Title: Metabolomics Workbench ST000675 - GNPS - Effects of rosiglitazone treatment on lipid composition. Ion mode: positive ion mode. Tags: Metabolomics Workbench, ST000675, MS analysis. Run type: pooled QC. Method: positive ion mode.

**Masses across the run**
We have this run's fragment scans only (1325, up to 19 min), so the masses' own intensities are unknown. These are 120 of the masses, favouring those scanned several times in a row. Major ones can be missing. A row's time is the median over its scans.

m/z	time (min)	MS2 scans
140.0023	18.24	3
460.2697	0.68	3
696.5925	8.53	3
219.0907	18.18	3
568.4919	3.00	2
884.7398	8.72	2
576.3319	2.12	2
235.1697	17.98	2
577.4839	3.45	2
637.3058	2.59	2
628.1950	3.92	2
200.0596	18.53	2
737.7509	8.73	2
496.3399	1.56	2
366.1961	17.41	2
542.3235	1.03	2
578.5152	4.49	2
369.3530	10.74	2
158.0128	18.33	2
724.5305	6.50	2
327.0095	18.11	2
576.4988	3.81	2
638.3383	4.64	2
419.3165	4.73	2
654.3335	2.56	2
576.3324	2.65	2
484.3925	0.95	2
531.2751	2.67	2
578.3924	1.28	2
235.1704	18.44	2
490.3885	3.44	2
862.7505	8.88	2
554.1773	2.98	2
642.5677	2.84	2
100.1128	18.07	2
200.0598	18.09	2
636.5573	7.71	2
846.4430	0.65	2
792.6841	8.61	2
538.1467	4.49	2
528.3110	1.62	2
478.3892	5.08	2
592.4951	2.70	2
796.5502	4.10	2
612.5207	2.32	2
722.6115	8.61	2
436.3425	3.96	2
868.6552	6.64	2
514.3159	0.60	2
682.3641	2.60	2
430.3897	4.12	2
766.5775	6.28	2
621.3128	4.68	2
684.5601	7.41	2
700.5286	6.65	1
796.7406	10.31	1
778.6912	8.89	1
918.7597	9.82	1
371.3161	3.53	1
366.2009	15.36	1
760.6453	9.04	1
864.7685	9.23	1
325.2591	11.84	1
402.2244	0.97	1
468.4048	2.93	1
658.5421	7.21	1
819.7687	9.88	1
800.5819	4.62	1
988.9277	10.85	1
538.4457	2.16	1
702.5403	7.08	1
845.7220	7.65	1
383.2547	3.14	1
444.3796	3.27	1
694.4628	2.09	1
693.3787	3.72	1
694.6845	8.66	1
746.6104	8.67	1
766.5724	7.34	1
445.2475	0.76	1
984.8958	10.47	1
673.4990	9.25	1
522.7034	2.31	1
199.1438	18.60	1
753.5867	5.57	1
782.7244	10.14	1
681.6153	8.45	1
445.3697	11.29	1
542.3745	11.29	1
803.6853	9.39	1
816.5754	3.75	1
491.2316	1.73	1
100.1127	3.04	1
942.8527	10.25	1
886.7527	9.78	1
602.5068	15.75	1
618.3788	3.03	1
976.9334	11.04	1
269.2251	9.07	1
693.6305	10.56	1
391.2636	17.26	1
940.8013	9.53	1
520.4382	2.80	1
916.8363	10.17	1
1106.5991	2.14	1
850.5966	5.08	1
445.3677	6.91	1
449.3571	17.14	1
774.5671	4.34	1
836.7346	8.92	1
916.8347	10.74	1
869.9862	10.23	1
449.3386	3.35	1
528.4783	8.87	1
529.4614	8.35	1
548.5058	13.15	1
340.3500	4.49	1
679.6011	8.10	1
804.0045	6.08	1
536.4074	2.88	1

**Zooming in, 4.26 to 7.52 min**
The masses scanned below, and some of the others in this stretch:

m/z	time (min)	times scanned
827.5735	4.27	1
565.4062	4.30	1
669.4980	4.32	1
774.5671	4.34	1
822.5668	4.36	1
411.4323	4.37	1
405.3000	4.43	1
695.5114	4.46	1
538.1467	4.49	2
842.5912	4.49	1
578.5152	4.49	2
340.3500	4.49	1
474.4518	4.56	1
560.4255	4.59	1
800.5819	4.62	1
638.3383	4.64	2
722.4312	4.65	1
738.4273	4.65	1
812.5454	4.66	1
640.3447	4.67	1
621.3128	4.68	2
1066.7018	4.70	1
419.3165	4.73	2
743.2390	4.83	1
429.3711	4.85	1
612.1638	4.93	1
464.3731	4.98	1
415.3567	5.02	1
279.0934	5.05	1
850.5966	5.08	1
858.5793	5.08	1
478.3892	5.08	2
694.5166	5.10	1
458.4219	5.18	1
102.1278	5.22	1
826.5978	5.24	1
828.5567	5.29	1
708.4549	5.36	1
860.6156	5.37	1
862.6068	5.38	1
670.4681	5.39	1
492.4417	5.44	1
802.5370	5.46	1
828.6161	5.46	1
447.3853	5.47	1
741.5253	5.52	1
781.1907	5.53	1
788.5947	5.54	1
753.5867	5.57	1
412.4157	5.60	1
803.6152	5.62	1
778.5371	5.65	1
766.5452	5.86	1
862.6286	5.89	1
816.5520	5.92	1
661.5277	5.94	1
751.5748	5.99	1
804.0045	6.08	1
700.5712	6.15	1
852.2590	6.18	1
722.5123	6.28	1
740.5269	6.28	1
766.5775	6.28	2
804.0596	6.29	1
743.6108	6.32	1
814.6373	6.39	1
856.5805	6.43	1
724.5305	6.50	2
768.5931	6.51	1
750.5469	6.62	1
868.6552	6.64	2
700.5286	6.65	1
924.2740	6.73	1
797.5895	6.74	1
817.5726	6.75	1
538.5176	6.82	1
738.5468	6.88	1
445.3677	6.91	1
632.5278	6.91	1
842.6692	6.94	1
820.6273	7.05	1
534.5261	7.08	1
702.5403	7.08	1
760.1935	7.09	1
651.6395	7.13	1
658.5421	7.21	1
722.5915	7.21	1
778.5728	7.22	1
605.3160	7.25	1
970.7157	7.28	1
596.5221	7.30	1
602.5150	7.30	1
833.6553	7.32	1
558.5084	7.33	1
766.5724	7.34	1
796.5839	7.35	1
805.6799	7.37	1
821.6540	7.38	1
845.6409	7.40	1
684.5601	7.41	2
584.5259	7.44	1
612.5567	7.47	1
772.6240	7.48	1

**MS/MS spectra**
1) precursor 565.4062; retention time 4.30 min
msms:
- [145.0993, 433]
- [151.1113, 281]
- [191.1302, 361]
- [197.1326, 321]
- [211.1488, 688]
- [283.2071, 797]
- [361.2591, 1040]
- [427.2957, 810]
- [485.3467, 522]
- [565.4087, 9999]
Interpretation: Best ion formula, uncertain: C40H53O2+.

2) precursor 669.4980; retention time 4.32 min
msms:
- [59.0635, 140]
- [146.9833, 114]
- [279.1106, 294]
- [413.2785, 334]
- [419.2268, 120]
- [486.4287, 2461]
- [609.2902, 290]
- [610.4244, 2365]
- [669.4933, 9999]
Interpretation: Tentatively the lipid SM 30:1;O2 (C35H71N2O6P, [M+Na]+). Estimated probability 0.52.
Fragment ions: 146.9833 C2H5NaO4P+; 419.2268 C17H37N2NaO6P+; 486.4287 C30H57NNaO2+; 610.4244 C32H62NNaO6P+ (C3H9N lost); 669.4933 C35H71N2NaO6P+ (precursor)

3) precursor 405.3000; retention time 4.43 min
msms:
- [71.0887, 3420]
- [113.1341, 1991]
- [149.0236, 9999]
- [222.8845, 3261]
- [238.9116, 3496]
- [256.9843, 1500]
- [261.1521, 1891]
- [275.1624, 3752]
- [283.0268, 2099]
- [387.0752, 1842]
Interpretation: Likely formula C25H40O4 ([M+H]+, ion C25H41O4+).

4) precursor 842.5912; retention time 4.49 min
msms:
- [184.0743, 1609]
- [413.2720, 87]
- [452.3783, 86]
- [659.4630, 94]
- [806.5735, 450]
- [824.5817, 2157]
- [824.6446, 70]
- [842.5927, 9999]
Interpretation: Precursor loses H2O to 824.5817, 2 H2O to 806.5735.

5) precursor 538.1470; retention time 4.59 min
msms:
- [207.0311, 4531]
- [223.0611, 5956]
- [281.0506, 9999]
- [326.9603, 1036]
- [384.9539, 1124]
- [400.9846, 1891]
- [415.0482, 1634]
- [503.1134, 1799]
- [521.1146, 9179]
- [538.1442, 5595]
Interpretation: Reads as siloxane background ion. Estimated probability 0.95.

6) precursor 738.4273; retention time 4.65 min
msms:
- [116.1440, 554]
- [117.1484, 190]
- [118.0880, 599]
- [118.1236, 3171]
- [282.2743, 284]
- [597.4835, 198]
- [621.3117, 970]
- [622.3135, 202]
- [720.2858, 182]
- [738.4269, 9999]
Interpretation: By mass alone: 118.1236 C6H16NO+, 116.1440 C7H18N+.

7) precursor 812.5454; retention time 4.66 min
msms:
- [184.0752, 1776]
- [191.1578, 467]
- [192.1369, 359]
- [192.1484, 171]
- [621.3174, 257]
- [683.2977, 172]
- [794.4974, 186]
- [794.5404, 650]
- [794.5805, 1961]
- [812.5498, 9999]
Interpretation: Best ion formula, uncertain: C44H79NO10P+. Estimated probability 0.77. Class: Glycerophospholipids.
Fragment ions: 794.5404 C44H77NO9P+ (H2O lost); 812.5498 C44H79NO10P+ (precursor)

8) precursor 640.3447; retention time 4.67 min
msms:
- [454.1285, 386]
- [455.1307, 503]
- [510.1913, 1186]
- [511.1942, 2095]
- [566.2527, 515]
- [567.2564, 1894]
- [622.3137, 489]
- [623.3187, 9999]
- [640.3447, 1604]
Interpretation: Precursor loses NH3 to 623.3187.

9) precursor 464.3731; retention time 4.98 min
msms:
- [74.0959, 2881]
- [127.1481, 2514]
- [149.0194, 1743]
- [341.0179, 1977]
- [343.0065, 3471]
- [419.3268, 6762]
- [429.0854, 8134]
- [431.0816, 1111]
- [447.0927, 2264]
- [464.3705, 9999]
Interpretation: By mass alone: 127.1481 C9H19+, 74.0959 C4H12N+.

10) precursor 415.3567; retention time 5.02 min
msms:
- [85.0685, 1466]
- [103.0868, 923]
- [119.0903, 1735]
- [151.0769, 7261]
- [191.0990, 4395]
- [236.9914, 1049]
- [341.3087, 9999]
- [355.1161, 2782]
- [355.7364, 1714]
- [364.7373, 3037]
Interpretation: By mass alone: 151.0769 C9H11O2+, 103.0868 C4H11N2O+.

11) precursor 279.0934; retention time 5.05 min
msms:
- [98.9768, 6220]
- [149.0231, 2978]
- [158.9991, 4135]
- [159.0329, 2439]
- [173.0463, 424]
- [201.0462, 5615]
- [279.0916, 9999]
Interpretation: Precursor loses C6H6 to 201.0462. Formula candidates: C10H20N2O3PS+ 0.10.

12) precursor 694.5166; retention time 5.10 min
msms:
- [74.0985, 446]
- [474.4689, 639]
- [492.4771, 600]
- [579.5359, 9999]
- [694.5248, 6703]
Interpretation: Formula candidates: C40H73NO6P+ 0.19.

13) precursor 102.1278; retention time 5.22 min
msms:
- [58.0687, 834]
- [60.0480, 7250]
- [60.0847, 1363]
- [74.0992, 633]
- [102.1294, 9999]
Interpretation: Best ion formula, uncertain: C6H16N+.

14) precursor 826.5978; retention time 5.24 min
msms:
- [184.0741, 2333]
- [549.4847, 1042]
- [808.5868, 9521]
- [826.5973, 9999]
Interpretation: Likely formula C46H84NO9P ([M+H]+, ion C46H85NO9P+). Estimated probability 0.75.
Fragment ions: 184.0741 C5H15NO4P+; 808.5868 C46H83NO8P+ (H2O lost); 826.5973 C46H85NO9P+ (precursor)

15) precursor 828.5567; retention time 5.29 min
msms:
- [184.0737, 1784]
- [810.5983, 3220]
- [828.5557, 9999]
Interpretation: Best ion formula, uncertain: C48H79NO8P+.

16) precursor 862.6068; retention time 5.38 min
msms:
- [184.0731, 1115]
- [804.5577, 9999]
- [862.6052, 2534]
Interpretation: Best ion formula, uncertain: C46H86NO13+. What was isolated is the M+2 isotope of that ion. Estimated probability 0.52.

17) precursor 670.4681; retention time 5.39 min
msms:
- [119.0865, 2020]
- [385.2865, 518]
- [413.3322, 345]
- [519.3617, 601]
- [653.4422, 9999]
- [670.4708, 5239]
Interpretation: Likely formula C40H60O7 ([M+NH4]+, ion C40H64NO7+). Estimated probability 0.79.
Fragment ions: 119.0865 C9H11+; 653.4422 C40H61O7+ (NH3 lost); 670.4708 C40H64NO7+ (precursor)

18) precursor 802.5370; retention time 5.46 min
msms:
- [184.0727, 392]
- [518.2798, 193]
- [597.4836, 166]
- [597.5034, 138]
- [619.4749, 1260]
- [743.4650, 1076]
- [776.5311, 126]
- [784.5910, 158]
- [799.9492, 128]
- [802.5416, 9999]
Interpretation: Probably PC 36:5, C44H78NO8P, as [M+Na]+. Estimated probability 0.84.
Fragment ions: 743.4650 C41H69NaO8P+ (C3H9N lost); 802.5416 C44H78NNaO8P+ (precursor)

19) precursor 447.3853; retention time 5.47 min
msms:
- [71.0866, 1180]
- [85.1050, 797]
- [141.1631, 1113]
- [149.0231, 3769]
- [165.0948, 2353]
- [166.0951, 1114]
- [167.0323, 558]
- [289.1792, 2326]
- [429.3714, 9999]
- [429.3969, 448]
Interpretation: Best ion formula, uncertain: C29H51O3+. Another ion of the same compound would help confirm this. Estimated probability 0.56.
Fragment ions: 71.0866 C5H11+; 429.3714 C29H49O2+ (H2O lost)

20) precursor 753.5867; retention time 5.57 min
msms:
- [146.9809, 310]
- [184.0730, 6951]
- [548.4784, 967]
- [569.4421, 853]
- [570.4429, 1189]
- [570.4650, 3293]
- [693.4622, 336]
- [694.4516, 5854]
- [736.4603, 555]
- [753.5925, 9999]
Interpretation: Likely formula C43H81N2O6P ([M+H]+, ion C43H82N2O6P+). A better scan would help confirm this. Estimated probability 0.71.
Fragment ions: 184.0730 C5H15NO4P+; 569.4421 C32H62N2O4P+; 570.4650 C33H65NO4P+; 753.5925 C43H82N2O6P+ (precursor)

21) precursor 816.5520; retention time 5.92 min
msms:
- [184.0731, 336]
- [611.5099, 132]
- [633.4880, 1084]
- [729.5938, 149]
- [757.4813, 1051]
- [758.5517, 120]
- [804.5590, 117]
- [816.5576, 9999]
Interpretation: Likely formula C45H80NO8P ([M+Na]+, ion C45H80NNaO8P+). Estimated probability 0.87. Class: Glycerophospholipids.
Fragment ions: 757.4813 C42H71NaO8P+ (C3H9N lost); 816.5576 C45H80NNaO8P+ (precursor)

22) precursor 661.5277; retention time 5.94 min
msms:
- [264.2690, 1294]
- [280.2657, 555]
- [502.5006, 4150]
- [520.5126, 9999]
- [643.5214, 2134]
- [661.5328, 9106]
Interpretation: Probably PE-Cer 34:1;O2, C36H73N2O6P, as [M+H]+. Estimated probability 0.73.
Fragment ions: 264.2690 C18H34N+; 280.2657 C18H34NO+; 502.5006 C34H64NO+; 520.5126 C34H66NO2+; 643.5214 C36H72N2O5P+ (H2O lost); 661.5328 C36H74N2O6P+ (precursor)

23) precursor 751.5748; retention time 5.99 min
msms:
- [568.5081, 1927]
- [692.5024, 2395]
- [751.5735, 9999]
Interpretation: Probably SM 36:2;O2, C41H81N2O6P, as [M+Na]+. Estimated probability 0.82.
Fragment ions: 692.5024 C38H72NNaO6P+ (C3H9N lost); 751.5735 C41H81N2NaO6P+ (precursor)

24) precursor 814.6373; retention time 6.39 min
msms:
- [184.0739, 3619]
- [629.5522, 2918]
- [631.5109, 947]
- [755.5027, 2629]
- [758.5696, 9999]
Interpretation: Best ion formula, uncertain: C46H89NO8P+. Estimated probability 0.65.
Fragment ions: 184.0739 C5H15NO4P+; 629.5522 C41H73O4+; 631.5109 C36H72O6P+; 758.5696 C42H81NO8P+ (C4H8 lost)

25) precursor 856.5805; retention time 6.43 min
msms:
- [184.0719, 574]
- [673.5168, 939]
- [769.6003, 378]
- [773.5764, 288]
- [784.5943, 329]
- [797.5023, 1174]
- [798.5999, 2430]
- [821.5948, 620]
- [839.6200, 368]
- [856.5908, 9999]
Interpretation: The ion is C48H84NNaO8P+.

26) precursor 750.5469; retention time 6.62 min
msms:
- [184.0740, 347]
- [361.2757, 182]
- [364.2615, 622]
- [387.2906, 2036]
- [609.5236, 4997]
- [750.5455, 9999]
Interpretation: The ion is C43H77NO7P+.

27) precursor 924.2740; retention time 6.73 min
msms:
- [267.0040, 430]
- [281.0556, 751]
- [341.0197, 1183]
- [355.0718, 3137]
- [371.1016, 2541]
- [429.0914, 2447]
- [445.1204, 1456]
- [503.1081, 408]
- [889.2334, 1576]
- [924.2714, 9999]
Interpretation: Reads as siloxane background ion. Estimated probability 0.95.

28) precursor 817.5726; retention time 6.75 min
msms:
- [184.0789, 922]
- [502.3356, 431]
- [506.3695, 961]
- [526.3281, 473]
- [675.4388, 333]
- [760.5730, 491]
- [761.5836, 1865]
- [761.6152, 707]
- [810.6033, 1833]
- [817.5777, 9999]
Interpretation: Best ion formula, uncertain: C46H83NaO8P+. Another ion of the same compound would help confirm this.

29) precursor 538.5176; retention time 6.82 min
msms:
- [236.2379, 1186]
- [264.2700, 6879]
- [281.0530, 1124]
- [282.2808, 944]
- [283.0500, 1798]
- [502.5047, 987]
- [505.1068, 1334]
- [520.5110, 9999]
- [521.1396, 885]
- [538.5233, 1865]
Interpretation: Tentatively the lipid Cer 34:1;O2 (C34H67NO3, [M+H]+). Estimated probability 0.61.
Fragment ions: 236.2379 C16H30N+; 264.2700 C18H34N+; 282.2808 C18H36NO+; 520.5110 C34H66NO2+ (H2O lost); 538.5233 C34H68NO3+ (precursor)

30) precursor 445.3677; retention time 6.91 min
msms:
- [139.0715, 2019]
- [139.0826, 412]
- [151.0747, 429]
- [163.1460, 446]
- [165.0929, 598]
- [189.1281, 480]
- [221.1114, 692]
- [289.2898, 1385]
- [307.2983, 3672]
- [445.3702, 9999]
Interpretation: The ion is C29H49O3+. A better scan would help confirm this.

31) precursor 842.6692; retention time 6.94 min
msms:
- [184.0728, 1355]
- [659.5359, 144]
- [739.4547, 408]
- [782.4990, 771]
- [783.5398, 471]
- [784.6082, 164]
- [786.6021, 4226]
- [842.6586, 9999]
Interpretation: Likely formula C48H92NO8P ([M+H]+, ion C48H93NO8P+). Estimated probability 0.81.
Fragment ions: 184.0728 C5H15NO4P+; 786.6021 C44H85NO8P+ (C4H8 lost); 842.6586 C48H93NO8P+ (precursor)

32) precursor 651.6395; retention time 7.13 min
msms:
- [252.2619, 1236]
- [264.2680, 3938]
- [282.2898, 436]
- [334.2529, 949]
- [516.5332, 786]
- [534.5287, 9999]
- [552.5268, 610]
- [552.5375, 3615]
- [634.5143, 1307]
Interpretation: Probably Cer 41:2;O2, C41H79NO3, as [M+NH4]+. Estimated probability 0.84.
Fragment ions: 264.2680 C18H34N+; 534.5287 C35H68NO2+; 552.5375 C35H70NO3+ (C6H13N lost)

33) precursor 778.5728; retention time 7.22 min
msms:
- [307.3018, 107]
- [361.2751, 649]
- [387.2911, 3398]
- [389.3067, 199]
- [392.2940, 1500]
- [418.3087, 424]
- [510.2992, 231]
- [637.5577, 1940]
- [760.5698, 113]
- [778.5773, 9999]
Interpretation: Tentatively the lipid PE O-40:6 (C45H80NO7P, [M+H]+). Estimated probability 0.55.
Fragment ions: 361.2751 C23H37O3+; 387.2911 C25H39O3+; 389.3067 C25H41O3+; 418.3087 C22H45NO4P+; 510.2992 C27H45NO6P+; 637.5577 C43H73O3+; 778.5773 C45H81NO7P+ (precursor)

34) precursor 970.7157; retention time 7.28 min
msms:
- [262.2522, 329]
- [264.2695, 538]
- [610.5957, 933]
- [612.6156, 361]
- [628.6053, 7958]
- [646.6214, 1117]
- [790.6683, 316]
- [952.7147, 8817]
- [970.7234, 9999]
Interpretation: Tentatively the lipid Hex2Cer 42:3;O2 (C54H99NO13, [M+H]+). Estimated probability 0.58.
Fragment ions: 264.2695 C18H34N+; 610.5957 C42H76NO+; 628.6053 C42H78NO2+; 952.7147 C54H98NO12+ (H2O lost); 970.7234 C54H100NO13+ (precursor)

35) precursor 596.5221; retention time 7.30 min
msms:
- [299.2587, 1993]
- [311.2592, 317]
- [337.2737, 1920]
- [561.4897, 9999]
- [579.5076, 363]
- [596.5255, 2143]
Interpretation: Best ion formula, uncertain: C36H70NO5+.
Fragment ions: 299.2587 C18H35O3+; 337.2737 C21H37O3+; 561.4897 C36H65O4+ (H2O + NH3 lost); 596.5255 C36H70NO5+ (precursor)

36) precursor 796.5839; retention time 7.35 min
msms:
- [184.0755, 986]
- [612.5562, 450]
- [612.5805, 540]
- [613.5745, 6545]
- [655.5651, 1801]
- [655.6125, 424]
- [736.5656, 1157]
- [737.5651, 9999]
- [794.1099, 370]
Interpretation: Best ion formula, uncertain: C45H83NO8P+.

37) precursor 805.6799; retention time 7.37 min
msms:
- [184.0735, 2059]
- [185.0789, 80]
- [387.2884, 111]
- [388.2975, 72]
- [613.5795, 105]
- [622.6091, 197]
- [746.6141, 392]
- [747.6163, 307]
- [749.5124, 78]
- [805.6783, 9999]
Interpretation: Best ion formula, uncertain: C45H94N2O7P+. Estimated probability 0.59.
Fragment ions: 184.0735 C5H15NO4P+; 746.6141 C42H85NO7P+ (C3H9N lost); 805.6783 C45H94N2O7P+ (precursor)

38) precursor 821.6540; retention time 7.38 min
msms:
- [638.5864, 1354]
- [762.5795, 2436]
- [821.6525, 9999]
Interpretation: Likely formula C46H91N2O6P ([M+Na]+, ion C46H91N2NaO6P+). Estimated probability 0.98. Class: Sphingolipids.
Fragment ions: 762.5795 C43H82NNaO6P+ (C3H9N lost); 821.6525 C46H91N2NaO6P+ (precursor)

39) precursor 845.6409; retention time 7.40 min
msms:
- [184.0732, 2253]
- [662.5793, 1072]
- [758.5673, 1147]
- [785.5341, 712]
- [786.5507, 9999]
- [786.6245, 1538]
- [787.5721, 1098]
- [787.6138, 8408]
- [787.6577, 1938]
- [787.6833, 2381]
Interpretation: Best ion formula, uncertain: C46H90N2O9P+. Estimated probability 0.52.
Fragment ions: 184.0732 C5H15NO4P+; 758.5673 C42H81NO8P+ (C4H9NO lost); 787.5721 C43H82NO9P+•

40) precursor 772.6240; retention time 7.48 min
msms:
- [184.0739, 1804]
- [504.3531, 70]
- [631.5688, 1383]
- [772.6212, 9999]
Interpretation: Likely formula C44H86NO7P ([M+H]+, ion C44H87NO7P+). Estimated probability 0.82. Class: Glycerophospholipids. A better scan would help confirm this.
Fragment ions: 184.0739 C5H15NO4P+; 631.5688 C41H75O4+; 772.6212 C44H87NO7P+ (precursor)

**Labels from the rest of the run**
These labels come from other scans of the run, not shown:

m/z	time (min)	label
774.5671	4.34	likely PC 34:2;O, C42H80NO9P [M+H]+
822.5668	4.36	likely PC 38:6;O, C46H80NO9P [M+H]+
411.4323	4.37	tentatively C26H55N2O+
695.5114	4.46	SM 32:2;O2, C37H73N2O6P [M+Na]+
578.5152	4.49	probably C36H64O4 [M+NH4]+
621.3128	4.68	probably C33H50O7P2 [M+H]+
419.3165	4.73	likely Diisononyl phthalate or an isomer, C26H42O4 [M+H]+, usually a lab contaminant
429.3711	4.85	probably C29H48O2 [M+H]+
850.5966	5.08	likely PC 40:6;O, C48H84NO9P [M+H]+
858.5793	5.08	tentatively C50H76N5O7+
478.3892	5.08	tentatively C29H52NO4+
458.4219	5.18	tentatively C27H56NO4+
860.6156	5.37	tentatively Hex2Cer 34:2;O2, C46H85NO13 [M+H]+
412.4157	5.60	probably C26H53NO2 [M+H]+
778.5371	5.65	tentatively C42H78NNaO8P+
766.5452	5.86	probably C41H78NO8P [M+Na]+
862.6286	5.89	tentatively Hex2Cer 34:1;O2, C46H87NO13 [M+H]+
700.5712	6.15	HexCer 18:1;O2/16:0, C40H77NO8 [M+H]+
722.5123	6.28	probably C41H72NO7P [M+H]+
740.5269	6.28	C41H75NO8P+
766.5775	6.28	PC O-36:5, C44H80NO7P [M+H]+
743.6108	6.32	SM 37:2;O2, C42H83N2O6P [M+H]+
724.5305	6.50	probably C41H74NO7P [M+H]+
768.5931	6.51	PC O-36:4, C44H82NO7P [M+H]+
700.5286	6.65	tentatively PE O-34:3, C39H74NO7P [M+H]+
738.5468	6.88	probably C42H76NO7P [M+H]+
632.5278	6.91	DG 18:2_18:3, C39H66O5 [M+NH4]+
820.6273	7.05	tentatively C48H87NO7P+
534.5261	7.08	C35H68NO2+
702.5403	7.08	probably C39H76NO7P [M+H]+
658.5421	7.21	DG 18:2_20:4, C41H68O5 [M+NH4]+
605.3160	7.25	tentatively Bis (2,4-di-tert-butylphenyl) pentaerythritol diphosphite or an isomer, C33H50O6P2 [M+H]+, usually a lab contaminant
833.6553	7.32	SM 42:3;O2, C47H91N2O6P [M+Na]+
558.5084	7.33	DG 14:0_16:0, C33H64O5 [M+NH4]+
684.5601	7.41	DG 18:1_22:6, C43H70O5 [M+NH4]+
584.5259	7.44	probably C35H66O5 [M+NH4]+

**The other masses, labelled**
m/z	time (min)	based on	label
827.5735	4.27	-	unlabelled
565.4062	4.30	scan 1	tentatively C40H53O2+
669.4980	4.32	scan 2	tentatively SM 30:1;O2, C35H71N2O6P [M+Na]+
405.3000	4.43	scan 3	probably C25H40O4 [M+H]+
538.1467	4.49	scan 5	probably a siloxane background ion
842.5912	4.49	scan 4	unlabelled
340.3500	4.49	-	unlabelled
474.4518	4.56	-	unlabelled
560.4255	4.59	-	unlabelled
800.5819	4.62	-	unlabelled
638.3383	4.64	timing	probably [M+NH4]+ of the molecule that gives 621.3128 (C33H50O7P2)
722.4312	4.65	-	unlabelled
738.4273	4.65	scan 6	unlabelled
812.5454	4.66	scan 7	tentatively C44H79NO10P+
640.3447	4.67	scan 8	unlabelled
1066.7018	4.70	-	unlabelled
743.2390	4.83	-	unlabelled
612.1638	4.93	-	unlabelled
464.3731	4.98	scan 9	unlabelled
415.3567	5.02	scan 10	unlabelled
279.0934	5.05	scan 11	unlabelled
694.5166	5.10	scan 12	unlabelled
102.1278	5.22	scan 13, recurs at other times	tentatively C6H16N+ (perhaps background, or a peak's tail)
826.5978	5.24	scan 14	probably C46H84NO9P [M+H]+
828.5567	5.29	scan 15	tentatively C48H79NO8P+
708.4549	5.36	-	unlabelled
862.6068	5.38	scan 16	perhaps an isotope peak of C46H86NO13+
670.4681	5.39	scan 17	probably C40H60O7 [M+NH4]+
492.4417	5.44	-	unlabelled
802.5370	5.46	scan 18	likely PC 36:5, C44H78NO8P [M+Na]+
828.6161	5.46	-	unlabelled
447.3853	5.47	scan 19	tentatively C29H51O3+
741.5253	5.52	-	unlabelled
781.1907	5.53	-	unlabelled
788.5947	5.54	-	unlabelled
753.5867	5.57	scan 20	probably C43H81N2O6P [M+H]+
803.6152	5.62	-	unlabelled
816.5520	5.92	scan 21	probably C45H80NO8P [M+Na]+
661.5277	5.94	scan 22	likely PE-Cer 34:1;O2, C36H73N2O6P [M+H]+
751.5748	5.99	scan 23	likely SM 36:2;O2, C41H81N2O6P [M+Na]+
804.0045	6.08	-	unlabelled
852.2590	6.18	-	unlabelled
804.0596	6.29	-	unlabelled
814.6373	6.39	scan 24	tentatively C46H89NO8P+
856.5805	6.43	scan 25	probably C48H84NNaO8P+
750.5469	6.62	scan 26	probably C43H77NO7P+
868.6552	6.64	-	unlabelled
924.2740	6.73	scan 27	probably a siloxane background ion
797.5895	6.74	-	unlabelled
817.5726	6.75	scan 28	tentatively C46H83NaO8P+
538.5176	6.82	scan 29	tentatively Cer 34:1;O2, C34H67NO3 [M+H]+
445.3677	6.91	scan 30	probably C29H49O3+
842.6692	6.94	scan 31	probably C48H92NO8P [M+H]+
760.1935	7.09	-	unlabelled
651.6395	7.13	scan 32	likely Cer 41:2;O2, C41H79NO3 [M+NH4]+
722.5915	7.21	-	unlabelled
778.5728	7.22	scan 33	tentatively PE O-40:6, C45H80NO7P [M+H]+
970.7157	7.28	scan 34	tentatively Hex2Cer 42:3;O2, C54H99NO13 [M+H]+
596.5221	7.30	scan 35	tentatively C36H70NO5+
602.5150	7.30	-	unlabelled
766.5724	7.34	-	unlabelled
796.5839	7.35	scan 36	tentatively C45H83NO8P+
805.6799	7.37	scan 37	tentatively C45H94N2O7P+
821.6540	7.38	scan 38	probably C46H91N2O6P [M+Na]+
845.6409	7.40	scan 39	tentatively C46H90N2O9P+
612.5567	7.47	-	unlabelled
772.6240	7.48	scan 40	probably C44H86NO7P [M+H]+

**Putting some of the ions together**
- At 4.68 min, 2 masses probably come from one molecule, C33H50O7P2: 621.3128 [M+H]+ and 638.3383 [M+NH4]+.